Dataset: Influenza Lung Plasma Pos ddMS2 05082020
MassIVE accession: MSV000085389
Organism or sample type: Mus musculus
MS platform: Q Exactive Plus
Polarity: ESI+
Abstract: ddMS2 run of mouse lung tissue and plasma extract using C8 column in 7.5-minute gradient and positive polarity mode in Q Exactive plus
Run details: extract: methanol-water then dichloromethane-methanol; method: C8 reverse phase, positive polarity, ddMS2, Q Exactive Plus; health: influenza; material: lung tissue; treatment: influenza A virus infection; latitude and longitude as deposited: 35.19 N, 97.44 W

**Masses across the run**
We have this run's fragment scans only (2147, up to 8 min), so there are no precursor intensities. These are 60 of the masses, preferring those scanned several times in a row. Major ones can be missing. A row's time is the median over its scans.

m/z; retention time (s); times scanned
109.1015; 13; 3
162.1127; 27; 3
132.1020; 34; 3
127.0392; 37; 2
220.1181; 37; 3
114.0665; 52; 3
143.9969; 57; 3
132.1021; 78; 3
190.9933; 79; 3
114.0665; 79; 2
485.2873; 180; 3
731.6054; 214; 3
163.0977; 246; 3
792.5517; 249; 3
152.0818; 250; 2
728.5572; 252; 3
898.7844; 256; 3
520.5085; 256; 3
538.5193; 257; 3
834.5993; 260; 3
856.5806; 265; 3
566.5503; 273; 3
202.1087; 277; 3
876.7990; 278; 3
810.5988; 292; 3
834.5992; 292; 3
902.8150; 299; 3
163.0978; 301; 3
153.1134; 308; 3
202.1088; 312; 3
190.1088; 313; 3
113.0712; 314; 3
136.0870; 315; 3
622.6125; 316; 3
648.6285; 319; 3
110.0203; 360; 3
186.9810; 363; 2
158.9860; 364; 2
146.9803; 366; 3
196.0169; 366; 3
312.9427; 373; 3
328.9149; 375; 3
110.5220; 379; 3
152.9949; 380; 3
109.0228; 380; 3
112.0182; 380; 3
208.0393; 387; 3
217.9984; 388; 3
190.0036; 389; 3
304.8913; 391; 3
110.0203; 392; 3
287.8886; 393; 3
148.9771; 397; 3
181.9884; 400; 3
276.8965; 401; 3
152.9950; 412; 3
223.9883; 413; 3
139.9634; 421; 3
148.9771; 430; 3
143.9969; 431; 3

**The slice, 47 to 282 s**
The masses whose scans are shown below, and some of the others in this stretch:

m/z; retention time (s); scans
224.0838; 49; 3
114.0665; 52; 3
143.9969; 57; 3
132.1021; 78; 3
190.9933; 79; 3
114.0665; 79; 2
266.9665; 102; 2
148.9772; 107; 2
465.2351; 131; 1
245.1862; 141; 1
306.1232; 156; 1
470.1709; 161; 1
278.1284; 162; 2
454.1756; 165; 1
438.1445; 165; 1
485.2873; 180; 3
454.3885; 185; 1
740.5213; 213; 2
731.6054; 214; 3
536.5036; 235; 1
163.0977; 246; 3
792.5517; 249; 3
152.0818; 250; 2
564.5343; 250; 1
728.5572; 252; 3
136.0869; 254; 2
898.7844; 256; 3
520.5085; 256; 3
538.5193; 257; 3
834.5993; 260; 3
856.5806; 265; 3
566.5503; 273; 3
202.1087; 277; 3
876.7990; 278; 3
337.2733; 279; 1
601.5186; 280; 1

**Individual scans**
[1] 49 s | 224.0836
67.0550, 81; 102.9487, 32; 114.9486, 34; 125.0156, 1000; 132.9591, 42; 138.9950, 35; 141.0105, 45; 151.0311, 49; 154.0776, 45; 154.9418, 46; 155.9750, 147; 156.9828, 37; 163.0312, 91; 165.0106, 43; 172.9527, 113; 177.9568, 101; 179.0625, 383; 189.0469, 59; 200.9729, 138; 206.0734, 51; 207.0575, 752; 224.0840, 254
Ion formula C12H15ClNO+; adduct and structure open. Class: Benzene and substituted derivatives.
Peak assignments:
  224.0840 precursor
  207.0575 C12H12ClO+ (loss of NH3)
  206.0734 C12H13ClN+ (loss of H2O)
  189.0469 C12H10Cl+ (loss of H2O + NH3)
  179.0625 C11H12Cl+ (loss of CH3NO)
  165.0106 C9H6ClO+ (loss of C3H9N)
  163.0312 C10H8Cl+ (loss of C2H7NO)
  151.0311 C9H8Cl+ (loss of C3H7NO)
  141.0105 C7H6ClO+ (loss of C5H9N)
  125.0156 C7H6Cl+ (loss of C5H9NO)
  67.0550 C5H7+ (loss of C7H8ClNO)

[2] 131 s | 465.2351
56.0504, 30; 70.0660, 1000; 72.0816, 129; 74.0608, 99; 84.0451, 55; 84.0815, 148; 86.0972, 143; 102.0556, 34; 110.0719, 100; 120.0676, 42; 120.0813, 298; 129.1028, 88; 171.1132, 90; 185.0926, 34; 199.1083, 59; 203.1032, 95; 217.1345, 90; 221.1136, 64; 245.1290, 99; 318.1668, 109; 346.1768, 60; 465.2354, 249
C22H33N4O7+; most likely C22H32N4O7 as [M+H]+. No structure assigned. Class: Polypeptides.
Peak assignments:
  465.2354 precursor
  346.1768 C18H24N3O4+ (loss of C4H9NO3)
  318.1668 C13H24N3O6+ (loss of C9H9NO)
  245.1290 C14H17N2O2+
  221.1136 C8H17N2O5+
  217.1345 C13H17N2O+
  203.1032 C8H15N2O4+
  199.1083 C9H15N2O3+
  171.1132 C8H15N2O2+
  129.1028 C6H13N2O+
  120.0813 C8H10N+
  110.0719 C5H8N3+
  86.0972 C5H12N+
  84.0815 C5H10N+
  84.0451 C4H6NO+
  74.0608 C3H8NO+
  72.0816 C4H10N+
  70.0660 C4H8N+
Chance of each structure for C22H32N4O7 [M+H]+:
  CC(O)C(NC(=O)C(NC(=O)C1CCCN1C(=O)C(N)Cc1ccccc1)C(C)O)C(=O)O (in silico), p=20%
  not listed, p=80%

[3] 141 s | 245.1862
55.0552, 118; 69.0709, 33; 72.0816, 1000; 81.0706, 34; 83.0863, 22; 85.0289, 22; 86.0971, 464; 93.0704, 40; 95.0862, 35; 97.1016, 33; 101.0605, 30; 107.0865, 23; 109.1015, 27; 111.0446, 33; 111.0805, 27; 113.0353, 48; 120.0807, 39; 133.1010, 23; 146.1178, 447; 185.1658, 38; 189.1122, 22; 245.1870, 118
C12H25N2O3+; most likely C12H24N2O3 as [M+H]+. No structure assigned. Class: Carboxylic acids and derivatives.
Peak assignments:
  245.1870 precursor
  146.1178 C7H16NO2+ (loss of C5H9NO)
  113.0353 C4H5N2O2+
  93.0704 C7H9+
  86.0971 C5H12N+ (loss of C7H13NO3)
  72.0816 C4H10N+ (loss of C8H15NO3)
  55.0552 C4H7+ (loss of C8H18N2O3)

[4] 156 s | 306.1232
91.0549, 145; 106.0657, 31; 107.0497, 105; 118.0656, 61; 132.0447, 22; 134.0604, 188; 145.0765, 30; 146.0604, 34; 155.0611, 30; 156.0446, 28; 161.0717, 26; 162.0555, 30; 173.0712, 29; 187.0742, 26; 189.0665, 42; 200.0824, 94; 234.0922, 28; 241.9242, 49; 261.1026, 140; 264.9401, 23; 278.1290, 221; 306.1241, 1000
Ion formula C18H16N3O2+; adduct and structure open.
Peak assignments:
  306.1241 precursor
  278.1290 C17H16N3O+ (loss of CO)
  261.1026 C17H13N2O+ (loss of CH3NO)
  234.0922 C16H12NO+ (loss of C2H4N2O)
  200.0824 C11H10N3O+ (loss of C7H6O)
  189.0665 C10H9N2O2+ (loss of C8H7N)
  187.0742 C10H9N3O+•
  173.0712 C10H9N2O+ (loss of C8H7NO)
  162.0555 C9H8NO2+ (loss of C9H8N2)
  161.0717 C9H9N2O+ (loss of C9H7NO)
  156.0446 C10H6NO+ (loss of C8H10N2O)
  155.0611 C10H7N2+ (loss of C8H9NO2)
  146.0604 C9H8NO+ (loss of C9H8N2O)
  145.0765 C9H9N2+ (loss of C9H7NO2)
  134.0604 C8H8NO+ (loss of C10H8N2O)
  132.0447 C8H6NO+ (loss of C10H10N2O)
  118.0656 C8H8N+ (loss of C10H8N2O2)
  107.0497 C7H7O+ (loss of C11H9N3O)
  106.0657 C7H8N+
  91.0549 C7H7+

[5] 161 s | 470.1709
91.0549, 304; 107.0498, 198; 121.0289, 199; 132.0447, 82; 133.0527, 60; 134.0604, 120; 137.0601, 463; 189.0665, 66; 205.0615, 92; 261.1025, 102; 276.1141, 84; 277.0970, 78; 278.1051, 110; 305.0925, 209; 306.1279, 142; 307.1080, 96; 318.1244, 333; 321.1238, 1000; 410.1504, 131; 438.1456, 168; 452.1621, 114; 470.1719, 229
Ion formula C27H24N3O5+; adduct and structure open.
Peak assignments:
  470.1719 precursor
  452.1621 C27H22N3O4+ (loss of H2O)
  438.1456 C26H20N3O4+ (loss of CH4O)
  410.1504 C25H20N3O3+ (loss of C2H4O2)
  321.1238 C19H17N2O3+ (loss of C8H7NO2)
  318.1244 C19H16N3O2+ (loss of C8H8O3)
  307.1080 C18H15N2O3+ (loss of C9H9NO2)
  306.1279 C20H18O3+•
  305.0925 C18H13N2O3+ (loss of C9H11NO2)
  278.1051 C14H16NO5+ (loss of C13H8N2)
  276.1141 C17H14N3O+ (loss of C10H10O4)
  261.1025 C17H13N2O+
  205.0615 C10H9N2O3+
  189.0665 C10H9N2O2+
  137.0601 C8H9O2+
  134.0604 C8H8NO+
  132.0447 C8H6NO+
  121.0289 C7H5O2+
  107.0498 C7H7O+
  91.0549 C7H7+
Chance of each structure for C27H23N3O5 [M+H]+:
  COC(c1ccc(O)cc1)C1(O)N=C2C(Cc3ccccc3)=NC(c3ccc(O)cc3)=CN2C1=O (in silico), p=15%
  COOC1(Cc2ccc(O)cc2)N=C2C(Cc3ccccc3)=NC(c3ccc(O)cc3)=CN2C1=O, p=3%
  not listed, p=82%

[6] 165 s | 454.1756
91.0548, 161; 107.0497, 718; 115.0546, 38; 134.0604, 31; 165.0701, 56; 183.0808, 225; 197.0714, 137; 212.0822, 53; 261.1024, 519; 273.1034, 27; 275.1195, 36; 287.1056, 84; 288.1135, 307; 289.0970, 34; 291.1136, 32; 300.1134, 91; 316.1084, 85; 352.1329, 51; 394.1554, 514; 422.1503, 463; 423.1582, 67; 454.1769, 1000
Ion formula C27H24N3O4+; adduct and structure open. May be an in-source fragment.
Peak assignments:
  454.1769 precursor
  422.1503 C26H20N3O3+ (loss of CH4O)
  394.1554 C25H20N3O2+ (loss of C2H4O2)
  316.1084 C19H14N3O2+ (loss of C8H10O2)
  300.1134 C19H14N3O+ (loss of C8H10O3)
  291.1136 C18H15N2O2+ (loss of C9H9NO2)
  288.1135 C18H14N3O+ (loss of C9H10O3)
  287.1056 C15H15N2O4+ (loss of C12H9N)
  275.1195 C18H15N2O+ (loss of C9H9NO3)
  261.1024 C17H13N2O+ (loss of C10H11NO3)
  212.0822 C12H10N3O+
  197.0714 C12H9N2O+
  183.0808 C13H11O+
  165.0701 C13H9+
  134.0604 C8H8NO+
  115.0546 C9H7+
  107.0497 C7H7O+
  91.0548 C7H7+

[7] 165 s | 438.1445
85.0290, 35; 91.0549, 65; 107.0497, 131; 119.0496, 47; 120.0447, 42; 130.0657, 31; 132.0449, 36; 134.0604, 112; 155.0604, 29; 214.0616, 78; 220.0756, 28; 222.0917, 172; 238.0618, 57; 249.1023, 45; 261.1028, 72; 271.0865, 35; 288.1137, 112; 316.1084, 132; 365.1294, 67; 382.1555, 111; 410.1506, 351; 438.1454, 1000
C26H20N3O4+; most likely C26H19N3O4 as [M+H]+. No structure assigned.
Peak assignments:
  438.1454 precursor
  410.1506 C25H20N3O3+ (loss of CO)
  382.1555 C24H20N3O2+ (loss of C2O2)
  365.1294 C24H17N2O2+ (loss of C2H3NO2)
  316.1084 C19H14N3O2+ (loss of C7H6O2)
  288.1137 C18H14N3O+ (loss of C8H6O3)
  261.1028 C17H13N2O+ (loss of C9H7NO3)
  238.0618 C13H8N3O2+
  222.0917 C15H12NO+
  214.0616 C11H8N3O2+
  155.0604 C10H7N2+
  134.0604 C8H8NO+
  132.0449 C8H6NO+
  130.0657 C9H8N+
  120.0447 C7H6NO+
  119.0496 C8H7O+
  107.0497 C7H7O+
  91.0549 C7H7+
  85.0290 C4H5O2+
Chance of each structure for C26H19N3O4 [M+H]+:
  O=C1C(=Cc2ccc(O)cc2)N=C2C(Cc3cccc(O)c3)=NC(c3ccc(O)cc3)=CN12 (in silico), p=6%
  O=C1C(=Cc2ccc(O)c(O)c2)N=C2C(Cc3ccccc3)=NC(c3ccc(O)cc3)=CN12 (in silico), p=6%
  not listed, p=88%

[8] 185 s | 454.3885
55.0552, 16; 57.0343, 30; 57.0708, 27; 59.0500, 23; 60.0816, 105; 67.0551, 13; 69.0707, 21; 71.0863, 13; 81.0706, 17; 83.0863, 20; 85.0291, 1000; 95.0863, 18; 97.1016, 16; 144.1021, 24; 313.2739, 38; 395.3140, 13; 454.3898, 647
Ion formula C27H52NO4+; adduct and structure open. Class: Fatty Acyls.
Peak assignments:
  454.3898 precursor
  85.0291 C4H5O2+
  60.0816 C3H10N+

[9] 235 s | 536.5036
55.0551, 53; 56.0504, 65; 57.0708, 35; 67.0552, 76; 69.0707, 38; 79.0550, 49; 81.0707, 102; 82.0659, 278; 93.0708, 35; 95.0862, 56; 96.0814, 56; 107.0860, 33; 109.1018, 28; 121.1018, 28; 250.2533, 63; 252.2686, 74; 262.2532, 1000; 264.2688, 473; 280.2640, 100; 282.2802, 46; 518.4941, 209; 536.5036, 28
Fragments are those of a ceramide. Mass fits Cer 34:2;O2, C34H65NO3, as [M+H]+.
Peak assignments:
  536.5036 precursor
  518.4941 C34H64NO2+ (loss of H2O)
  282.2802 C18H36NO+
  280.2640 C18H34NO+
  264.2688 C18H34N+
  262.2532 C18H32N+
  250.2533 C17H32N+
  96.0814 C6H10N+
  95.0862 C7H11+
  82.0659 C5H8N+
  81.0707 C6H9+
  79.0550 C6H7+
  67.0552 C5H7+
  56.0504 C3H6N+
  55.0551 C4H7+

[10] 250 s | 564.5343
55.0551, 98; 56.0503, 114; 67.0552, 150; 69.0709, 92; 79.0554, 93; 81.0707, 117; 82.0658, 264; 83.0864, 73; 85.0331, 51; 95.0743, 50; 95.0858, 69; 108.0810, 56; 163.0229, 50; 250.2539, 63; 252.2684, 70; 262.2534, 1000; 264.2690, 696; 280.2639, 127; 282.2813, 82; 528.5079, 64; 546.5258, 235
Level 3: Cer 36:2;O2 | C36H69NO3 | [M+H]+.
Peak assignments:
  546.5258 C36H68NO2+ (loss of H2O)
  282.2813 C18H36NO+
  280.2639 C18H34NO+
  264.2690 C18H34N+
  262.2534 C18H32N+
  250.2539 C17H32N+
  108.0810 C7H10N+
  95.0858 C7H11+
  83.0864 C6H11+
  82.0658 C5H8N+
  81.0707 C6H9+
  79.0554 C6H7+
  69.0709 C5H9+
  67.0552 C5H7+
  56.0503 C3H6N+
  55.0551 C4H7+

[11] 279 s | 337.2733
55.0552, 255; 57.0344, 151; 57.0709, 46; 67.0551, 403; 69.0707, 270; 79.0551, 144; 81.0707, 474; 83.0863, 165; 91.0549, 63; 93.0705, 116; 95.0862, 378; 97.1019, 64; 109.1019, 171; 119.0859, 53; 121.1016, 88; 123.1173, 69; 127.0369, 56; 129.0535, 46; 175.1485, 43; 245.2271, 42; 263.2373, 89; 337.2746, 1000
[M+H-H2O]+ of MG 18:2, C21H38O4.
Peak assignments:
  337.2746 precursor
  263.2373 C18H31O+ (loss of C3H6O2)
  245.2271 C18H29+ (loss of C3H8O3)
  175.1485 C13H19+ (loss of C8H18O3)
  123.1173 C9H15+
  121.1016 C9H13+
  119.0859 C9H11+
  109.1019 C8H13+
  97.1019 C7H13+
  95.0862 C7H11+
  93.0705 C7H9+
  91.0549 C7H7+
  83.0863 C6H11+
  81.0707 C6H9+
  79.0551 C6H7+
  69.0707 C5H9+
  67.0551 C5H7+
  57.0709 C4H9+
  57.0344 C3H5O+
  55.0552 C4H7+

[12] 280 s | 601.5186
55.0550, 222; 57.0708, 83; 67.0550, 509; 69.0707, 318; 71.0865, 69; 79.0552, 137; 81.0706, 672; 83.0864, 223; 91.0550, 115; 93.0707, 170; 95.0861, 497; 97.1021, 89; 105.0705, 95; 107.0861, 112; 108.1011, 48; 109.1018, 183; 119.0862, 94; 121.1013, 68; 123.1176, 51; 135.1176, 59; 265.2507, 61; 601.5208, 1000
Ion formula C39H69O4+; adduct and structure open. Class: Glycerolipids.
Peak assignments:
  601.5208 precursor
  135.1176 C10H15+
  123.1176 C9H15+
  121.1013 C9H13+
  119.0862 C9H11+
  109.1018 C8H13+
  107.0861 C8H11+
  105.0705 C8H9+
  97.1021 C7H13+
  95.0861 C7H11+
  93.0707 C7H9+
  91.0550 C7H7+
  83.0864 C6H11+
  81.0706 C6H9+
  79.0552 C6H7+
  71.0865 C5H11+
  69.0707 C5H9+
  67.0550 C5H7+
  57.0708 C4H9+
  55.0550 C4H7+

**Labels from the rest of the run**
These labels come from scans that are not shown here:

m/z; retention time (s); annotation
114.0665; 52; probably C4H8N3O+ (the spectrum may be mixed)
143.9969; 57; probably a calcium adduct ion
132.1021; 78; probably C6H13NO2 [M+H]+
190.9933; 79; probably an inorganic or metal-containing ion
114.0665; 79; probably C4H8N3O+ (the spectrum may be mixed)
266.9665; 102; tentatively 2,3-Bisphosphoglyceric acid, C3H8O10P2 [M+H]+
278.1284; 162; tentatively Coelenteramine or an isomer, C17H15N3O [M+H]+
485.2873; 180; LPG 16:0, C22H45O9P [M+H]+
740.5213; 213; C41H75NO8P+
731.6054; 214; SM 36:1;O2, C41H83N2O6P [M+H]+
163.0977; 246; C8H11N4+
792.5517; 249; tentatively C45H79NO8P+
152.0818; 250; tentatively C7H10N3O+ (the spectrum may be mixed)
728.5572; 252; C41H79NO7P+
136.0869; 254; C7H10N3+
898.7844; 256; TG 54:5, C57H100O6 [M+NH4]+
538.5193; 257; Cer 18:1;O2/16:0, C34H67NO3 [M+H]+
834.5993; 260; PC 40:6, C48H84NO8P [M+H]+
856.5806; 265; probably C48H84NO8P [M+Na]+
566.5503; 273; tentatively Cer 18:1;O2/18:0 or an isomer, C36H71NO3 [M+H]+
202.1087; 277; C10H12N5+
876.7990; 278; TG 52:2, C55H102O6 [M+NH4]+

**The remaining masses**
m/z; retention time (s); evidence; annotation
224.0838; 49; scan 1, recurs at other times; C12H15ClNO+ (perhaps background, or a peak's tail)
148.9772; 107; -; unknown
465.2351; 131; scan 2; probably C22H32N4O7 [M+H]+
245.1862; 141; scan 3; probably C12H24N2O3 [M+H]+
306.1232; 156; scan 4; C18H16N3O2+
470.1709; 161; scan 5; C27H24N3O5+
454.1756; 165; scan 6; C27H24N3O4+
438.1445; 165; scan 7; probably C26H19N3O4 [M+H]+
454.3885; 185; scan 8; C27H52NO4+
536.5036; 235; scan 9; Cer 34:2;O2, C34H65NO3 [M+H]+
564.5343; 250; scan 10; Cer 36:2;O2, C36H69NO3 [M+H]+
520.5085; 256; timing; probably [M+H-H2O]+ of the molecule that gives 538.5193 (Cer 18:1;O2/16:0)
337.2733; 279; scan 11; MG 18:2, C21H38O4 [M+H-H2O]+
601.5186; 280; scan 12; C39H69O4+

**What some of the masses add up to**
- At 257 s, 2 masses probably come from one molecule, Cer 18:1;O2/16:0 (C34H67NO3): 538.5193 [M+H]+ and 520.5085 [M+H-H2O]+.